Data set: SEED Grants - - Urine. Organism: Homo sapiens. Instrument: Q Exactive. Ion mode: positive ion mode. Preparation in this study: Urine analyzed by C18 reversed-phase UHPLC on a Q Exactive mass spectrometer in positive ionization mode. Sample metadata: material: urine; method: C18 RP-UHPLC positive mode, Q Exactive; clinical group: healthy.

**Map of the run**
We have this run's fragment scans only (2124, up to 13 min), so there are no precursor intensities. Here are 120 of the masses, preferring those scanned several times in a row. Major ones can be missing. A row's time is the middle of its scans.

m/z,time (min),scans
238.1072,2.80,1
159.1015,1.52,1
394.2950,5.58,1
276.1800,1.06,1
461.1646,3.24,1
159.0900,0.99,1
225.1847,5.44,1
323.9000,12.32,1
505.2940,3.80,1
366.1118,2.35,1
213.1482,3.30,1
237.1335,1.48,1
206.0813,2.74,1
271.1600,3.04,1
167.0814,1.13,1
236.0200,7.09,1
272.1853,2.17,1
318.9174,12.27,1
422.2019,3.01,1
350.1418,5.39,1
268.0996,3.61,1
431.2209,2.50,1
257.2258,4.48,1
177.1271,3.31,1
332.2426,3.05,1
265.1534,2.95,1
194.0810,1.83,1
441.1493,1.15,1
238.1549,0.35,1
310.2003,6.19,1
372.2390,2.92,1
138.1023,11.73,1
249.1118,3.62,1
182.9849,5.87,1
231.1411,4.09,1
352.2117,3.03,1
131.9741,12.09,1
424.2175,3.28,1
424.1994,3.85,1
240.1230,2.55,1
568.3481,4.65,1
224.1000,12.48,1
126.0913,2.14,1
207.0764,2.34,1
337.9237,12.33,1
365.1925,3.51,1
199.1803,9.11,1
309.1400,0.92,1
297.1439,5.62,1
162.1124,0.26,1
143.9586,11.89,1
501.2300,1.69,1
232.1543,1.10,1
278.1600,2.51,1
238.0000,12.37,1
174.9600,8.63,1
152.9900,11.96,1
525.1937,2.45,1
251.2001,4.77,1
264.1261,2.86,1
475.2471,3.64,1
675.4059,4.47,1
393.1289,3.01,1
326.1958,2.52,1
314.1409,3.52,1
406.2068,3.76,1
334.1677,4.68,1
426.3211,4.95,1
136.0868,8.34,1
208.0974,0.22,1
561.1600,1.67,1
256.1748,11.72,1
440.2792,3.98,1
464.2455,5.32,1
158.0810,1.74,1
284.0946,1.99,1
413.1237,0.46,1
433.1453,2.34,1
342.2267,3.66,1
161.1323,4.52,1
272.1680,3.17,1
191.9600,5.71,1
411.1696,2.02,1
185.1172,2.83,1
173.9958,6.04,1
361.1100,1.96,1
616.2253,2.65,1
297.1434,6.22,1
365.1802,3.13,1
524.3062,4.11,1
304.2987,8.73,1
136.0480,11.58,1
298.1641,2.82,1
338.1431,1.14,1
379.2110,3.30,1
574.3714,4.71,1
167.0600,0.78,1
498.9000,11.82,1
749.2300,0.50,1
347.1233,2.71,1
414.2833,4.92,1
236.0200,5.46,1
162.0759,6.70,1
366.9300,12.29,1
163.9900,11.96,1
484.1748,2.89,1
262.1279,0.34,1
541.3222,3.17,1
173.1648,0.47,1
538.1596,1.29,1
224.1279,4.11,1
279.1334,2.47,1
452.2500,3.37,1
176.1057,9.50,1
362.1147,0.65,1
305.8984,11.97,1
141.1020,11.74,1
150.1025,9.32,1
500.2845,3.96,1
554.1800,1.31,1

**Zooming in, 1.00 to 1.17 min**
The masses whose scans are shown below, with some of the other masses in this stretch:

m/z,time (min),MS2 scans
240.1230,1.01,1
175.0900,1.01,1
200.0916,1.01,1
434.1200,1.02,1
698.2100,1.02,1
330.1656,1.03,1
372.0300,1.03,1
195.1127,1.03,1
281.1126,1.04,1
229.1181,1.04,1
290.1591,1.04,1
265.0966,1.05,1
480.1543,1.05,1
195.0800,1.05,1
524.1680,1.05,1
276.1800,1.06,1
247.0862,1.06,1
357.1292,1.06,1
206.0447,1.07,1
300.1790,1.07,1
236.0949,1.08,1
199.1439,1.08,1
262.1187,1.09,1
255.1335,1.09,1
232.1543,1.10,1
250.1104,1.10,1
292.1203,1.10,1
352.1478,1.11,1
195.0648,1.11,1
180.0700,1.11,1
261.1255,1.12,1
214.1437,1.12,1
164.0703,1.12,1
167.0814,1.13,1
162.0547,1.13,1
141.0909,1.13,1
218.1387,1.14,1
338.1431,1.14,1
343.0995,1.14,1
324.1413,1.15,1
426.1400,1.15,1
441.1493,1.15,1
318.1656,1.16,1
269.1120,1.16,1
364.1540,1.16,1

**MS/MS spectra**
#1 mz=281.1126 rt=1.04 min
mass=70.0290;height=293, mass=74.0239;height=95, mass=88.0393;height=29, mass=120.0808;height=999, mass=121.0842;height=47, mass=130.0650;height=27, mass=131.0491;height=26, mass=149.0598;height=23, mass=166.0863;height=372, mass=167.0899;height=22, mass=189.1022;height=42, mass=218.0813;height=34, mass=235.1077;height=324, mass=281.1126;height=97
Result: Ion formula C13H17N2O5+; adduct and structure open. (p = 1.00).
Peaks:
  281.1126 C13H17N2O5+ precursor
  235.1077 C12H15N2O3+ (loss of CH2O2)
  189.1022 C11H13N2O+ (loss of C2H4O4)
  166.0863 C9H12NO2+ (loss of C4H5NO3)
  120.0808 C8H10N+ (loss of C5H7NO5)
  74.0239 C2H4NO2+
  70.0290 C3H4NO+

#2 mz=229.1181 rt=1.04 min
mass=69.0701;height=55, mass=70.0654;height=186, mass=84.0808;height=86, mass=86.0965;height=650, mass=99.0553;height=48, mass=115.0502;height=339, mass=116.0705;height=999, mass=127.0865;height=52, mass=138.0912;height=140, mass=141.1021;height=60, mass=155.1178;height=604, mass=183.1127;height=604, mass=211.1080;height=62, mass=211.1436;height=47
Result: C10H17N2O4+; most likely C10H16N2O4 as [M+H]+. No structure assigned. (p = 0.95).
Peaks:
  211.1080 C10H15N2O3+ (loss of H2O)
  183.1127 C9H15N2O2+ (loss of CH2O2)
  155.1178 C8H15N2O+ (loss of C2H2O3)
  141.1021 C7H13N2O+ (loss of C3H4O3)
  138.0912 C8H12NO+ (loss of C2H5NO3)
  127.0865 C6H11N2O+ (loss of C4H6O3)
  116.0705 C5H10NO2+ (loss of C5H7NO2)
  115.0502 C4H7N2O2+ (loss of C6H10O2)
  99.0553 C4H7N2O+ (loss of C6H10O3)
  86.0965 C5H12N+ (loss of C5H5NO4)
  84.0808 C5H10N+ (loss of C5H7NO4)
  70.0654 C4H8N+ (loss of C6H9NO4)
  69.0701 C5H9+ (loss of C5H8N2O4)

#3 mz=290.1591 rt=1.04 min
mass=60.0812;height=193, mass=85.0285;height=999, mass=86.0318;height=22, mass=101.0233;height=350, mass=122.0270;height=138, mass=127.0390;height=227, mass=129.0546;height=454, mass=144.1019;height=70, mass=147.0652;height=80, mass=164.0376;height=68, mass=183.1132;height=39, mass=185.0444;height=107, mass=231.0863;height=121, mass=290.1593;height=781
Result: Level 3: CAR 6:1;O2 | C13H23NO6 | [M+H]+.
Peaks:
  290.1593 C13H24NO6+ precursor
  231.0863 C10H15O6+ (loss of C3H9N)
  147.0652 C6H11O4+ (loss of C7H13NO2)
  144.1019 C7H14NO2+ (loss of C6H10O4)
  129.0546 C6H9O3+ (loss of C7H15NO3)
  127.0390 C6H7O3+ (loss of C7H17NO3)
  101.0233 C4H5O3+ (loss of C9H19NO3)
  85.0285 C4H5O2+
  60.0812 C3H10N+

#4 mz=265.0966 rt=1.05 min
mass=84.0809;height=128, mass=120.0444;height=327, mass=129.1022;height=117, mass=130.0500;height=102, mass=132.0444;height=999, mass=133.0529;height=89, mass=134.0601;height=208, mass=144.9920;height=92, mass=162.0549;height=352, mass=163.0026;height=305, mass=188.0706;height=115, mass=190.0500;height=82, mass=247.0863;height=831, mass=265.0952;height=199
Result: C16H13N2O2+; most likely C16H12N2O2 as [M+H]+. No structure assigned. (p = 0.95).
Candidates for C16H12N2O2 [M+H]+, with the chance of each:
  2-(3-oxo-1,2-dihydroindol-2-yl)-1,2-dihydroindol-3-one, O=C1c2ccccc2NC1C1Nc2ccccc2C1=O 11%
  1-(3-oxo-1,2-dihydroindol-2-yl)-2H-indol-3-one, O=C1CN(C2Nc3ccccc3C2=O)c2ccccc21 3%
  not listed 86%
Peaks:
  265.0952 C16H13N2O2+ precursor
  247.0863 C16H11N2O+ (loss of H2O)
  188.0706 C11H10NO2+ (loss of C5H3N)
  162.0549 C9H8NO2+ (loss of C7H5N)
  134.0601 C8H8NO+ (loss of C8H5NO)
  132.0444 C8H6NO+ (loss of C8H7NO)
  120.0444 C7H6NO+ (loss of C9H7NO)

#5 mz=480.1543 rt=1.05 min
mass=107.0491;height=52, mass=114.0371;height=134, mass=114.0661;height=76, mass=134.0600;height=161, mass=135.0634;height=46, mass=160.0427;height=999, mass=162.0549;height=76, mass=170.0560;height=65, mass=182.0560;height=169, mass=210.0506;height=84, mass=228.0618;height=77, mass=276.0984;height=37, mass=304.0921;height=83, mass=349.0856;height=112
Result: C20H26N5O7S+; most likely C20H25N5O7S as [M+H]+. No structure assigned. (p = 0.92). Likely class: Peptidomimetics.
Candidates for C20H25N5O7S [M+H]+, with the chance of each:
  CC1(C)SC2C(NC(=O)C(NC(=O)C(N)CC(N)=O)c3ccc(O)cc3)C(=O)N2C1C(=O)O (in silico) 7%
  CC1(C)SC2C(NC(C(=O)NC(=O)C(N)CC(N)=O)c3ccc(O)cc3)C(=O)N2C1C(=O)O 7%
  not listed 86%
Peaks:
  349.0856 C16H17N2O5S+ (loss of C4H9N3O2)
  228.0618 C8H10N3O5+
  210.0506 C8H8N3O4+
  182.0560 C7H8N3O3+
  170.0560 C6H8N3O3+
  162.0549 C9H8NO2+
  160.0427 C6H10NO2S+
  134.0600 C8H8NO+
  114.0661 C4H8N3O+
  114.0371 C5H8NS+
  107.0491 C7H7O+

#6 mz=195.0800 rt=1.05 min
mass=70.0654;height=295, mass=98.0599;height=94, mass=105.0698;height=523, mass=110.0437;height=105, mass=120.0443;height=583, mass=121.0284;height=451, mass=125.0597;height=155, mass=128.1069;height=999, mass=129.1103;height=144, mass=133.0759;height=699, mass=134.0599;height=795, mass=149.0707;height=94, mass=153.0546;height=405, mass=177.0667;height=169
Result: Fragments with one fitting formula: 105.0698 C8H9+, 70.0654 C4H8N+. No formula scored well. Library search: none.

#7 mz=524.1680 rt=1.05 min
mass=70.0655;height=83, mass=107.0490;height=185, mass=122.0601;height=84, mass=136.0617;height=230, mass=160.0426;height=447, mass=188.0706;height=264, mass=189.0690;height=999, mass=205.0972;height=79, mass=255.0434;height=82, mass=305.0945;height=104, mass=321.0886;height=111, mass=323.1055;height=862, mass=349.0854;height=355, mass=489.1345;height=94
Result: Losses from the precursor: C8H13NO5 to 321.0886. Fragments with one fitting formula: 122.0601 C7H8NO+, 70.0655 C4H8N+. No formula scored well. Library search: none.

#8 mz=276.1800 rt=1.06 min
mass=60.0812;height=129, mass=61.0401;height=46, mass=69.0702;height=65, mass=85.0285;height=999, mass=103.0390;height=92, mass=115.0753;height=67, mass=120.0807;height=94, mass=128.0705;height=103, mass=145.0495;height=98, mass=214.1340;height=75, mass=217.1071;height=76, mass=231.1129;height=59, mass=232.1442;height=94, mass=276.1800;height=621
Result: [M+H]+ of CAR 6:0;O, C13H25NO5 (rule-based lipid annotation).
Peaks:
  276.1800 C13H26NO5+ precursor
  217.1071 C10H17O5+ (loss of C3H9N)
  145.0495 C6H9O4+ (loss of C7H17NO)
  128.0705 C6H10NO2+ (loss of C7H16O3)
  120.0807 C8H10N+
  115.0753 C6H11O2+ (loss of C7H15NO3)
  103.0390 C4H7O3+ (loss of C9H19NO2)
  85.0285 C4H5O2+ (loss of C9H21NO3)
  69.0702 C5H9+
  60.0812 C3H10N+

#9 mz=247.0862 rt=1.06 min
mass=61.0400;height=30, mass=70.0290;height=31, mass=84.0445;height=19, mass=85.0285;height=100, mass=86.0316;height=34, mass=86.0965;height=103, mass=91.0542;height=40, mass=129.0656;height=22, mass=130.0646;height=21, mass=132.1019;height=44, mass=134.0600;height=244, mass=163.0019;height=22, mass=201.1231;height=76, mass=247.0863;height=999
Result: Ion formula C16H11N2O+; adduct and structure open. This ion alone may not settle the call.

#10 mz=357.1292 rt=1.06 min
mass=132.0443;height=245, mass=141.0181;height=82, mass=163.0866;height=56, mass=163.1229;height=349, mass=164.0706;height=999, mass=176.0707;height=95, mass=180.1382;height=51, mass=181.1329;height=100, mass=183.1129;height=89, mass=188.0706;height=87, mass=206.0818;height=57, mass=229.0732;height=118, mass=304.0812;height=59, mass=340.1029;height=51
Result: C15H21N2O8+; most likely C15H17NO8 as [M+NH4]+. No structure assigned. (p = 0.96).
Candidates for C15H17NO8 [M+NH4]+, with the chance of each:
  6-Hydroxy-5-methoxyindole glucuronide, COc1cc2cc[nH]c2cc1OC1OC(C(=O)O)C(O)C(O)C1O 10%
  5-Hydroxy-6-methoxyindole glucuronide, COc1cc2[nH]ccc2cc1OC1OC(C(=O)O)C(O)C(O)C1O 4%
  not listed 86%
Peaks:
  340.1029 C15H18NO8+ (loss of NH3)
  304.0812 C15H14NO6+ (loss of 2 H2O + NH3)
  229.0732 C13H11NO3+•
  206.0818 C11H12NO3+ (loss of C4H9NO5)
  188.0706 C11H10NO2+ (loss of C4H11NO6)
  183.1129 C9H15N2O2+ (loss of C6H6O6)
  181.1329 C10H17N2O+ (loss of C5H4O7)
  180.1382 C11H18NO+ (loss of C4H3NO7)
  176.0707 C10H10NO2+ (loss of C5H11NO6)
  164.0706 C9H10NO2+ (loss of C6H11NO6)
  163.1229 C10H15N2+ (loss of C5H6O8)
  163.0866 C9H11N2O+ (loss of C6H10O7)
  141.0181 C6H5O4+
  132.0443 C8H6NO+

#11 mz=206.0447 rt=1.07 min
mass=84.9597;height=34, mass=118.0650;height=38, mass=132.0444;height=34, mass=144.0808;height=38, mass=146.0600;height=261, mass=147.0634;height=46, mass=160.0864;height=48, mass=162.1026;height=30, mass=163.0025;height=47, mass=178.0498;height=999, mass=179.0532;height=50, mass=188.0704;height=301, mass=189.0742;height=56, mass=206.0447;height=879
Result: Likely xanthurenic acid, O=C(O)c1cc(O)c2cccc(O)c2n1 (C10H7NO4, [M+H]+). (p = 0.75). Likely class: Quinolines and derivatives.
Candidates for C10H7NO4 [M+H]+, with the chance of each:
  xanthurenic acid, O=C(O)c1cc(O)c2cccc(O)c2n1 75%
  not listed 25%
Peaks:
  206.0447 C10H8NO4+ precursor
  178.0498 C9H8NO3+ (loss of CO)

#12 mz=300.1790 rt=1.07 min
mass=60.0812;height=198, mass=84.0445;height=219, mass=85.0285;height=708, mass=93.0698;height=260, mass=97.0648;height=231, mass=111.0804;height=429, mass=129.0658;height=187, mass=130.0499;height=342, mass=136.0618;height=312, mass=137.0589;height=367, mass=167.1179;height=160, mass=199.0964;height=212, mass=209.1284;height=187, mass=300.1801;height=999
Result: [M+H]+ of CAR 8:2;O, C15H25NO5 (rule-based lipid annotation).
Peaks:
  300.1801 C15H26NO5+ precursor
  199.0964 C10H15O4+ (loss of C5H11NO)
  137.0589 C8H9O2+ (loss of C7H17NO3)
  130.0499 C5H8NO3+ (loss of C10H18O2)
  111.0804 C7H11O+ (loss of C8H15NO4)
  97.0648 C6H9O+
  93.0698 C7H9+
  85.0285 C4H5O2+
  84.0445 C4H6NO+
  60.0812 C3H10N+

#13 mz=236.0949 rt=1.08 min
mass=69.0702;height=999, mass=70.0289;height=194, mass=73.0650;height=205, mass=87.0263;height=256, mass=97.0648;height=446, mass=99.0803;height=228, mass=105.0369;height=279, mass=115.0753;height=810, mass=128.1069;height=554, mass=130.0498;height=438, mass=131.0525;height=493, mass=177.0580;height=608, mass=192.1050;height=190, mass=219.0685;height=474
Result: C9H18NO4S+; most likely C9H17NO4S as [M+H]+. No structure assigned. (p = 0.98). Likely class: Carboxylic acids and derivatives.
Candidates for C9H17NO4S [M+H]+, with the chance of each:
  6-(2-amino-2-carboxyethyl)sulfanylhexanoic acid, NC(CSCCCCCC(=O)O)C(=O)O 38%
  not listed 62%
Peaks:
  219.0685 C9H15O4S+ (loss of NH3)
  192.1050 C8H18NO2S+ (loss of CO2)
  177.0580 C7H13O3S+ (loss of C2H5NO)
  131.0525 C6H11OS+ (loss of C3H7NO3)
  130.0498 C5H8NO3+ (loss of C4H10OS)
  128.1069 C7H14NO+ (loss of C2H4O3S)
  115.0753 C6H11O2+ (loss of C3H7NO2S)
  105.0369 C4H9OS+ (loss of C5H9NO3)
  99.0803 C6H11O+ (loss of C3H7NO3S)
  97.0648 C6H9O+ (loss of C3H9NO3S)
  87.0263 C4H7S+ (loss of C5H11NO4)
  73.0650 C4H9O+ (loss of C5H9NO3S)
  70.0289 C3H4NO+ (loss of C6H14O3S)
  69.0702 C5H9+ (loss of C4H9NO4S)

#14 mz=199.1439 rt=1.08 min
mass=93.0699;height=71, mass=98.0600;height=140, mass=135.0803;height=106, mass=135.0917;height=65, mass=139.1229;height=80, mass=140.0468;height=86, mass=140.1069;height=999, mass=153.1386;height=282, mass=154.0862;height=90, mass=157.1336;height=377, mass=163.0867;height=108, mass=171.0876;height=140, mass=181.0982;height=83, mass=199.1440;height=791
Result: C10H19N2O2+; most likely C10H18N2O2 as [M+H]+. No structure assigned. (p = 0.76).
Peaks:
  199.1440 C10H19N2O2+ precursor
  157.1336 C8H17N2O+ (loss of C2H2O)
  154.0862 C8H12NO2+ (loss of C2H7N)
  153.1386 C9H17N2+ (loss of CH2O2)
  140.1069 C8H14NO+ (loss of C2H5NO)
  139.1229 C8H15N2+ (loss of C2H4O2)
  135.0917 C8H11N2+
  135.0803 C9H11O+
  98.0600 C5H8NO+ (loss of C5H11NO)
  93.0699 C7H9+ (loss of C3H10N2O2)

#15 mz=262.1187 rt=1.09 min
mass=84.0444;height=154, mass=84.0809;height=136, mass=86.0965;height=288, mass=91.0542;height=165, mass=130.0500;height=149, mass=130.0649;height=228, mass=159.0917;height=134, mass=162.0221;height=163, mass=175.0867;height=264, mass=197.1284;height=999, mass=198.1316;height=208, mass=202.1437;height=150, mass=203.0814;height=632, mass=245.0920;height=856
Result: Ion formula C13H16N3O3+; adduct and structure open. (p = 0.98).
Peaks:
  245.0920 C13H13N2O3+ (loss of NH3)
  203.0814 C11H11N2O2+ (loss of C2H5NO)
  175.0867 C10H11N2O+ (loss of C3H5NO2)
  159.0917 C10H11N2+ (loss of C3H5NO3)
  130.0649 C9H8N+ (loss of C4H8N2O3)
  130.0500 C5H8NO3+ (loss of C8H8N2)
  91.0542 C7H7+ (loss of C6H9N3O3)
  86.0965 C5H12N+ (loss of C8H4N2O3)
  84.0809 C5H10N+ (loss of C8H6N2O3)
  84.0444 C4H6NO+ (loss of C9H10N2O2)

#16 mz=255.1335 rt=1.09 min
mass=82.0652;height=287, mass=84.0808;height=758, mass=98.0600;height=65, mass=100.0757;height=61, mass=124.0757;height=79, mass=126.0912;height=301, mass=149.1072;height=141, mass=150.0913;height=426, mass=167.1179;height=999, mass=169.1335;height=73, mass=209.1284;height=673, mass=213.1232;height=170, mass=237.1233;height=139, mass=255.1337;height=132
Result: Ion formula C12H19N2O4+; adduct and structure open. (p = 0.99). Likely class: Carboxylic acids and derivatives.
Peaks:
  255.1337 C12H19N2O4+ precursor
  237.1233 C12H17N2O3+ (loss of H2O)
  213.1232 C10H17N2O3+ (loss of C2H2O)
  209.1284 C11H17N2O2+ (loss of CH2O2)
  169.1335 C9H17N2O+ (loss of C3H2O3)
  167.1179 C9H15N2O+ (loss of C3H4O3)
  150.0913 C9H12NO+ (loss of C3H7NO3)
  149.1072 C9H13N2+ (loss of C3H6O4)
  126.0912 C7H12NO+ (loss of C5H7NO3)
  124.0757 C7H10NO+ (loss of C5H9NO3)
  100.0757 C5H10NO+ (loss of C7H9NO3)
  98.0600 C5H8NO+ (loss of C7H11NO3)
  84.0808 C5H10N+ (loss of C7H9NO4)
  82.0652 C5H8N+ (loss of C7H11NO4)

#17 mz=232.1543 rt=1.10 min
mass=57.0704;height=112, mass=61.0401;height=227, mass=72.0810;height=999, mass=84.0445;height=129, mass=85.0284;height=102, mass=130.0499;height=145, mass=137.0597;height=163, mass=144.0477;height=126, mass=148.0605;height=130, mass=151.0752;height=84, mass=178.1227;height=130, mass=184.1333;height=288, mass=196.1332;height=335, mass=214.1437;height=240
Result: Ion formula C11H22NO4+; adduct and structure open. (p = 0.99).
Peaks:
  214.1437 C11H20NO3+ (loss of H2O)
  196.1332 C11H18NO2+ (loss of 2 H2O)
  184.1333 C10H18NO2+ (loss of CH4O2)
  178.1227 C11H16NO+ (loss of 3 H2O)
  151.0752 C9H11O2+
  148.0605 C5H10NO4+ (loss of C6H12)
  137.0597 C8H9O2+
  130.0499 C5H8NO3+ (loss of C6H14O)
  85.0284 C4H5O2+ (loss of C7H17NO2)
  84.0445 C4H6NO+ (loss of C7H16O3)
  72.0810 C4H10N+ (loss of C7H12O4)
  57.0704 C4H9+ (loss of C7H13NO4)

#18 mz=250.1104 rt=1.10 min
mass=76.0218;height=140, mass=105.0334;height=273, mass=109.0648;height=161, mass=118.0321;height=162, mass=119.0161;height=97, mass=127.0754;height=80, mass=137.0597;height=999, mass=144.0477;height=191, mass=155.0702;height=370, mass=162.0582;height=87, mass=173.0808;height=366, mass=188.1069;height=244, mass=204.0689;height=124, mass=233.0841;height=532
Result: Ion formula probably C10H20NO4S+. (p = 0.81).
Peaks:
  233.0841 C10H17O4S+ (loss of NH3)
  204.0689 C8H14NO3S+ (loss of C2H6O)
  173.0808 C8H13O4+ (loss of C2H7NS)
  162.0582 C6H12NO2S+ (loss of C4H8O2)
  155.0702 C8H11O3+
  144.0477 C6H10NOS+ (loss of C4H10O3)
  137.0597 C8H9O2+
  127.0754 C7H11O2+ (loss of C3H9NO2S)
  119.0161 C4H7O2S+ (loss of C6H13NO2)
  118.0321 C4H8NOS+ (loss of C6H12O3)
  109.0648 C7H9O+
  105.0334 C7H5O+
  76.0218 C2H6NS+ (loss of C8H14O4)

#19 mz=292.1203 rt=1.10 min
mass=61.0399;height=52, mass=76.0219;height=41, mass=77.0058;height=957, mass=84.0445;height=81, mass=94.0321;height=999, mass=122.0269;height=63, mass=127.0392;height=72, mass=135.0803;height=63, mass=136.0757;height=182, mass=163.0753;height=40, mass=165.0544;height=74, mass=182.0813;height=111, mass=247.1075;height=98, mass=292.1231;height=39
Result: Tentative formulas, best first: C12H22NO5S+ 0.64. If right, neutral C12H21NO5S, [M+H]+. Under C12H22NO5S+: peaks explained: 182.0813 C9H12NO3+, 165.0544 C9H9O3+, 136.0757 C8H10NO+, 135.0803 C9H11O+, 127.0392 C6H7O3+, 122.0269 C3H8NO2S+, 94.0321 C2H8NOS+, 84.0445 C4H6NO+, 77.0058 C2H5OS+, 76.0219 C2H6NS+. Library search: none.

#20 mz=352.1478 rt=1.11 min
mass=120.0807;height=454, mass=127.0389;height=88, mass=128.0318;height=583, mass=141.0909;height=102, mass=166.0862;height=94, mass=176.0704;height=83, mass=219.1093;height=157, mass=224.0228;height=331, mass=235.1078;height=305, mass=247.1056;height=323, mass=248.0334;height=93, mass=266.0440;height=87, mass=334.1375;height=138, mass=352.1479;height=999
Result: C14H23N3NaO6+; most likely C14H23N3O6 as [M+Na]+. No structure assigned. (p = 0.90).
Peaks:
  352.1479 C14H23N3NaO6+ precursor
  334.1375 C14H21N3NaO5+ (loss of H2O)
  247.1056 C11H16N2NaO3+ (loss of C3H7NO3)
  235.1078 C12H15N2O3+
  219.1093 C10H16N2NaO2+ (loss of C4H7NO4)
  176.0704 C10H10NO2+
  166.0862 C9H12NO2+ (loss of C5H11N2NaO4)
  141.0909 C8H13O2+
  128.0318 C3H7NNaO3+
  127.0389 C6H7O3+
  120.0807 C8H10N+

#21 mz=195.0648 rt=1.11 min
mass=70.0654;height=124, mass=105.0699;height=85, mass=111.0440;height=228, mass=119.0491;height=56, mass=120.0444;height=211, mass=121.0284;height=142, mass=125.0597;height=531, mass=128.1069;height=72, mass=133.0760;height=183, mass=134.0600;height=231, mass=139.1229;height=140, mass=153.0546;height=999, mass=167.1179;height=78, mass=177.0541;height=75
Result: Losses from the precursor: C2H2O to 153.0546. Fragments with one fitting formula: 125.0597 C7H9O2+, 105.0699 C8H9+. No formula scored well. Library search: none.

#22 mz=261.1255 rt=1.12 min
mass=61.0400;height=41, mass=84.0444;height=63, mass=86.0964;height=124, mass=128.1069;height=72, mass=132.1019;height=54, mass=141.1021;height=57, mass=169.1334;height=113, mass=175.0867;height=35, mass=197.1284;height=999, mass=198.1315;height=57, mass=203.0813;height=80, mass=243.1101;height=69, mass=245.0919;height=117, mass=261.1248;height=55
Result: C11H21N2O3S+; most likely C11H20N2O3S as [M+H]+. No structure assigned. (p = 0.72).
Peaks:
  261.1248 C11H21N2O3S+ precursor
  197.1284 C10H17N2O2+ (loss of CH4OS)
  169.1334 C9H17N2O+ (loss of C2H4O2S)
  141.1021 C7H13N2O+ (loss of C4H8O2S)
  132.1019 C6H14NO2+ (loss of C5H7NOS)
  128.1069 C7H14NO+ (loss of C4H7NO2S)
  86.0964 C5H12N+ (loss of C6H9NO3S)
  84.0444 C4H6NO+ (loss of C7H15NO2S)

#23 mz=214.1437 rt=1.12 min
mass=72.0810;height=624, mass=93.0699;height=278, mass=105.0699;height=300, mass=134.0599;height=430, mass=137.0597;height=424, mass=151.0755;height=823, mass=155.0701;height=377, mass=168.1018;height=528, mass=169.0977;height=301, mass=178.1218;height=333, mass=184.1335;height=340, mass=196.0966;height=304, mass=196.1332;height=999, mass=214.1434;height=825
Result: Ion formula C11H20NO3+; adduct and structure open. (p = 0.99).
Peaks:
  214.1434 C11H20NO3+ precursor
  196.1332 C11H18NO2+ (loss of H2O)
  184.1335 C10H18NO2+ (loss of CH2O)
  178.1218 C11H16NO+ (loss of 2 H2O)
  168.1018 C9H14NO2+ (loss of C2H6O)
  155.0701 C8H11O3+ (loss of C3H9N)
  151.0755 C9H11O2+
  137.0597 C8H9O2+
  134.0599 C8H8NO+
  105.0699 C8H9+
  93.0699 C7H9+ (loss of C4H11NO3)
  72.0810 C4H10N+ (loss of C7H10O3)

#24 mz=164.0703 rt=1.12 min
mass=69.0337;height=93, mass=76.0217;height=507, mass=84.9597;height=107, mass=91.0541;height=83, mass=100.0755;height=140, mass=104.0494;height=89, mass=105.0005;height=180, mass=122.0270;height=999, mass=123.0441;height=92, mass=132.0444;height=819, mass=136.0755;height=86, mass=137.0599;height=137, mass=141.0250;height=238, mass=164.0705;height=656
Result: C9H10NO2+; most likely C9H9NO2 as [M+H]+. No structure assigned. Some main peaks are unassigned, so the spectrum may be mixed.

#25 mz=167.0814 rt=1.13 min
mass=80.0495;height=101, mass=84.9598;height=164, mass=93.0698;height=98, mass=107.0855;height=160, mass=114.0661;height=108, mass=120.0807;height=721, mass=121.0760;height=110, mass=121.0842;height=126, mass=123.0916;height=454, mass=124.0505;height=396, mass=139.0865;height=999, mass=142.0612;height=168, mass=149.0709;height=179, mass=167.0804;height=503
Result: C8H11N2O2+; most likely C8H10N2O2 as [M+H]+. No structure assigned. (p = 0.96).
Peaks:
  167.0804 C8H11N2O2+ precursor
  149.0709 C8H9N2O+ (loss of H2O)
  139.0865 C7H11N2O+ (loss of CO)
  123.0916 C7H11N2+ (loss of CO2)
  121.0760 C7H9N2+ (loss of CH2O2)
  93.0698 C7H9+ (loss of CH2N2O2)
  80.0495 C5H6N+ (loss of C3H5NO2)

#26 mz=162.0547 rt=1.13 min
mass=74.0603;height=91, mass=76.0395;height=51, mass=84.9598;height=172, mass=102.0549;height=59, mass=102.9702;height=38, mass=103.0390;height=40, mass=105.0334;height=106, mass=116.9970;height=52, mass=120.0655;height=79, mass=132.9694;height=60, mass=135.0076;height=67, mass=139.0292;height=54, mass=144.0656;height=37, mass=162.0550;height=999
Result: Ion formula probably C9H8NO2+.

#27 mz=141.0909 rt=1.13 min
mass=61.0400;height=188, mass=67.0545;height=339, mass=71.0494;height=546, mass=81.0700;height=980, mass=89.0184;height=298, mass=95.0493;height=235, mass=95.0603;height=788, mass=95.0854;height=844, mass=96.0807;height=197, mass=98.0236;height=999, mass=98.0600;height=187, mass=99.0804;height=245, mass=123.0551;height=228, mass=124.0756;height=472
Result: Ion formula C8H13O2+; adduct and structure open.

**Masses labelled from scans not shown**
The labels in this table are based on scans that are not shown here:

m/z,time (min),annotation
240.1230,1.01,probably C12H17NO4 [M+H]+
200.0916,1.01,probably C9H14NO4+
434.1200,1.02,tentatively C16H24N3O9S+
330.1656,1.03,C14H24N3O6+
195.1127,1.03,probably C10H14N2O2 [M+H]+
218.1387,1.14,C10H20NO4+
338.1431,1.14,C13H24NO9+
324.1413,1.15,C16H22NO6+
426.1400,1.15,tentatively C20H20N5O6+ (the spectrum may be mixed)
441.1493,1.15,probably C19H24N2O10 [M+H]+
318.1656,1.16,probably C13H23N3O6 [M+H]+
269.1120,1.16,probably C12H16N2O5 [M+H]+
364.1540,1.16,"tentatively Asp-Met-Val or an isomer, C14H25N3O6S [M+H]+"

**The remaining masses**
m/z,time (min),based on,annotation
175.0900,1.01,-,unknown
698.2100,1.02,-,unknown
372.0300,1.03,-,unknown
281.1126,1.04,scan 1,C13H17N2O5+
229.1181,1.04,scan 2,probably C10H16N2O4 [M+H]+
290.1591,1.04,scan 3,"CAR 6:1;O2, C13H23NO6 [M+H]+"
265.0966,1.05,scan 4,probably C16H12N2O2 [M+H]+
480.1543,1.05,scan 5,probably C20H25N5O7S [M+H]+
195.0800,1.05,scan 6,unknown
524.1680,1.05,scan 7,unknown
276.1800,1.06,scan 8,"CAR 6:0;O, C13H25NO5 [M+H]+"
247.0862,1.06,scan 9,probably C16H11N2O+
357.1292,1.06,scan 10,probably C15H17NO8 [M+NH4]+
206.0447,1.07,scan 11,"likely xanthurenic acid, C10H7NO4 [M+H]+"
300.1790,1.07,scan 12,"CAR 8:2;O, C15H25NO5 [M+H]+"
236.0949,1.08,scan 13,probably C9H17NO4S [M+H]+
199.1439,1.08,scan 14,probably C10H18N2O2 [M+H]+
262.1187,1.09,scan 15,C13H16N3O3+
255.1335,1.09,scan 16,C12H19N2O4+
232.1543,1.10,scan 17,C11H22NO4+
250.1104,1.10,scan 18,tentatively C10H20NO4S+
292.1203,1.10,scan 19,unknown
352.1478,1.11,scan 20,probably C14H23N3O6 [M+Na]+
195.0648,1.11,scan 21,unknown
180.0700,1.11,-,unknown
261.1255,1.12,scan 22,probably C11H20N2O3S [M+H]+
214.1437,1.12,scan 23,C11H20NO3+
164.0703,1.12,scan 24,probably C9H9NO2 [M+H]+ (the spectrum may be mixed)
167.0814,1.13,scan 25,probably C8H10N2O2 [M+H]+
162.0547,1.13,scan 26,tentatively C9H8NO2+
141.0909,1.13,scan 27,probably C8H13O2+
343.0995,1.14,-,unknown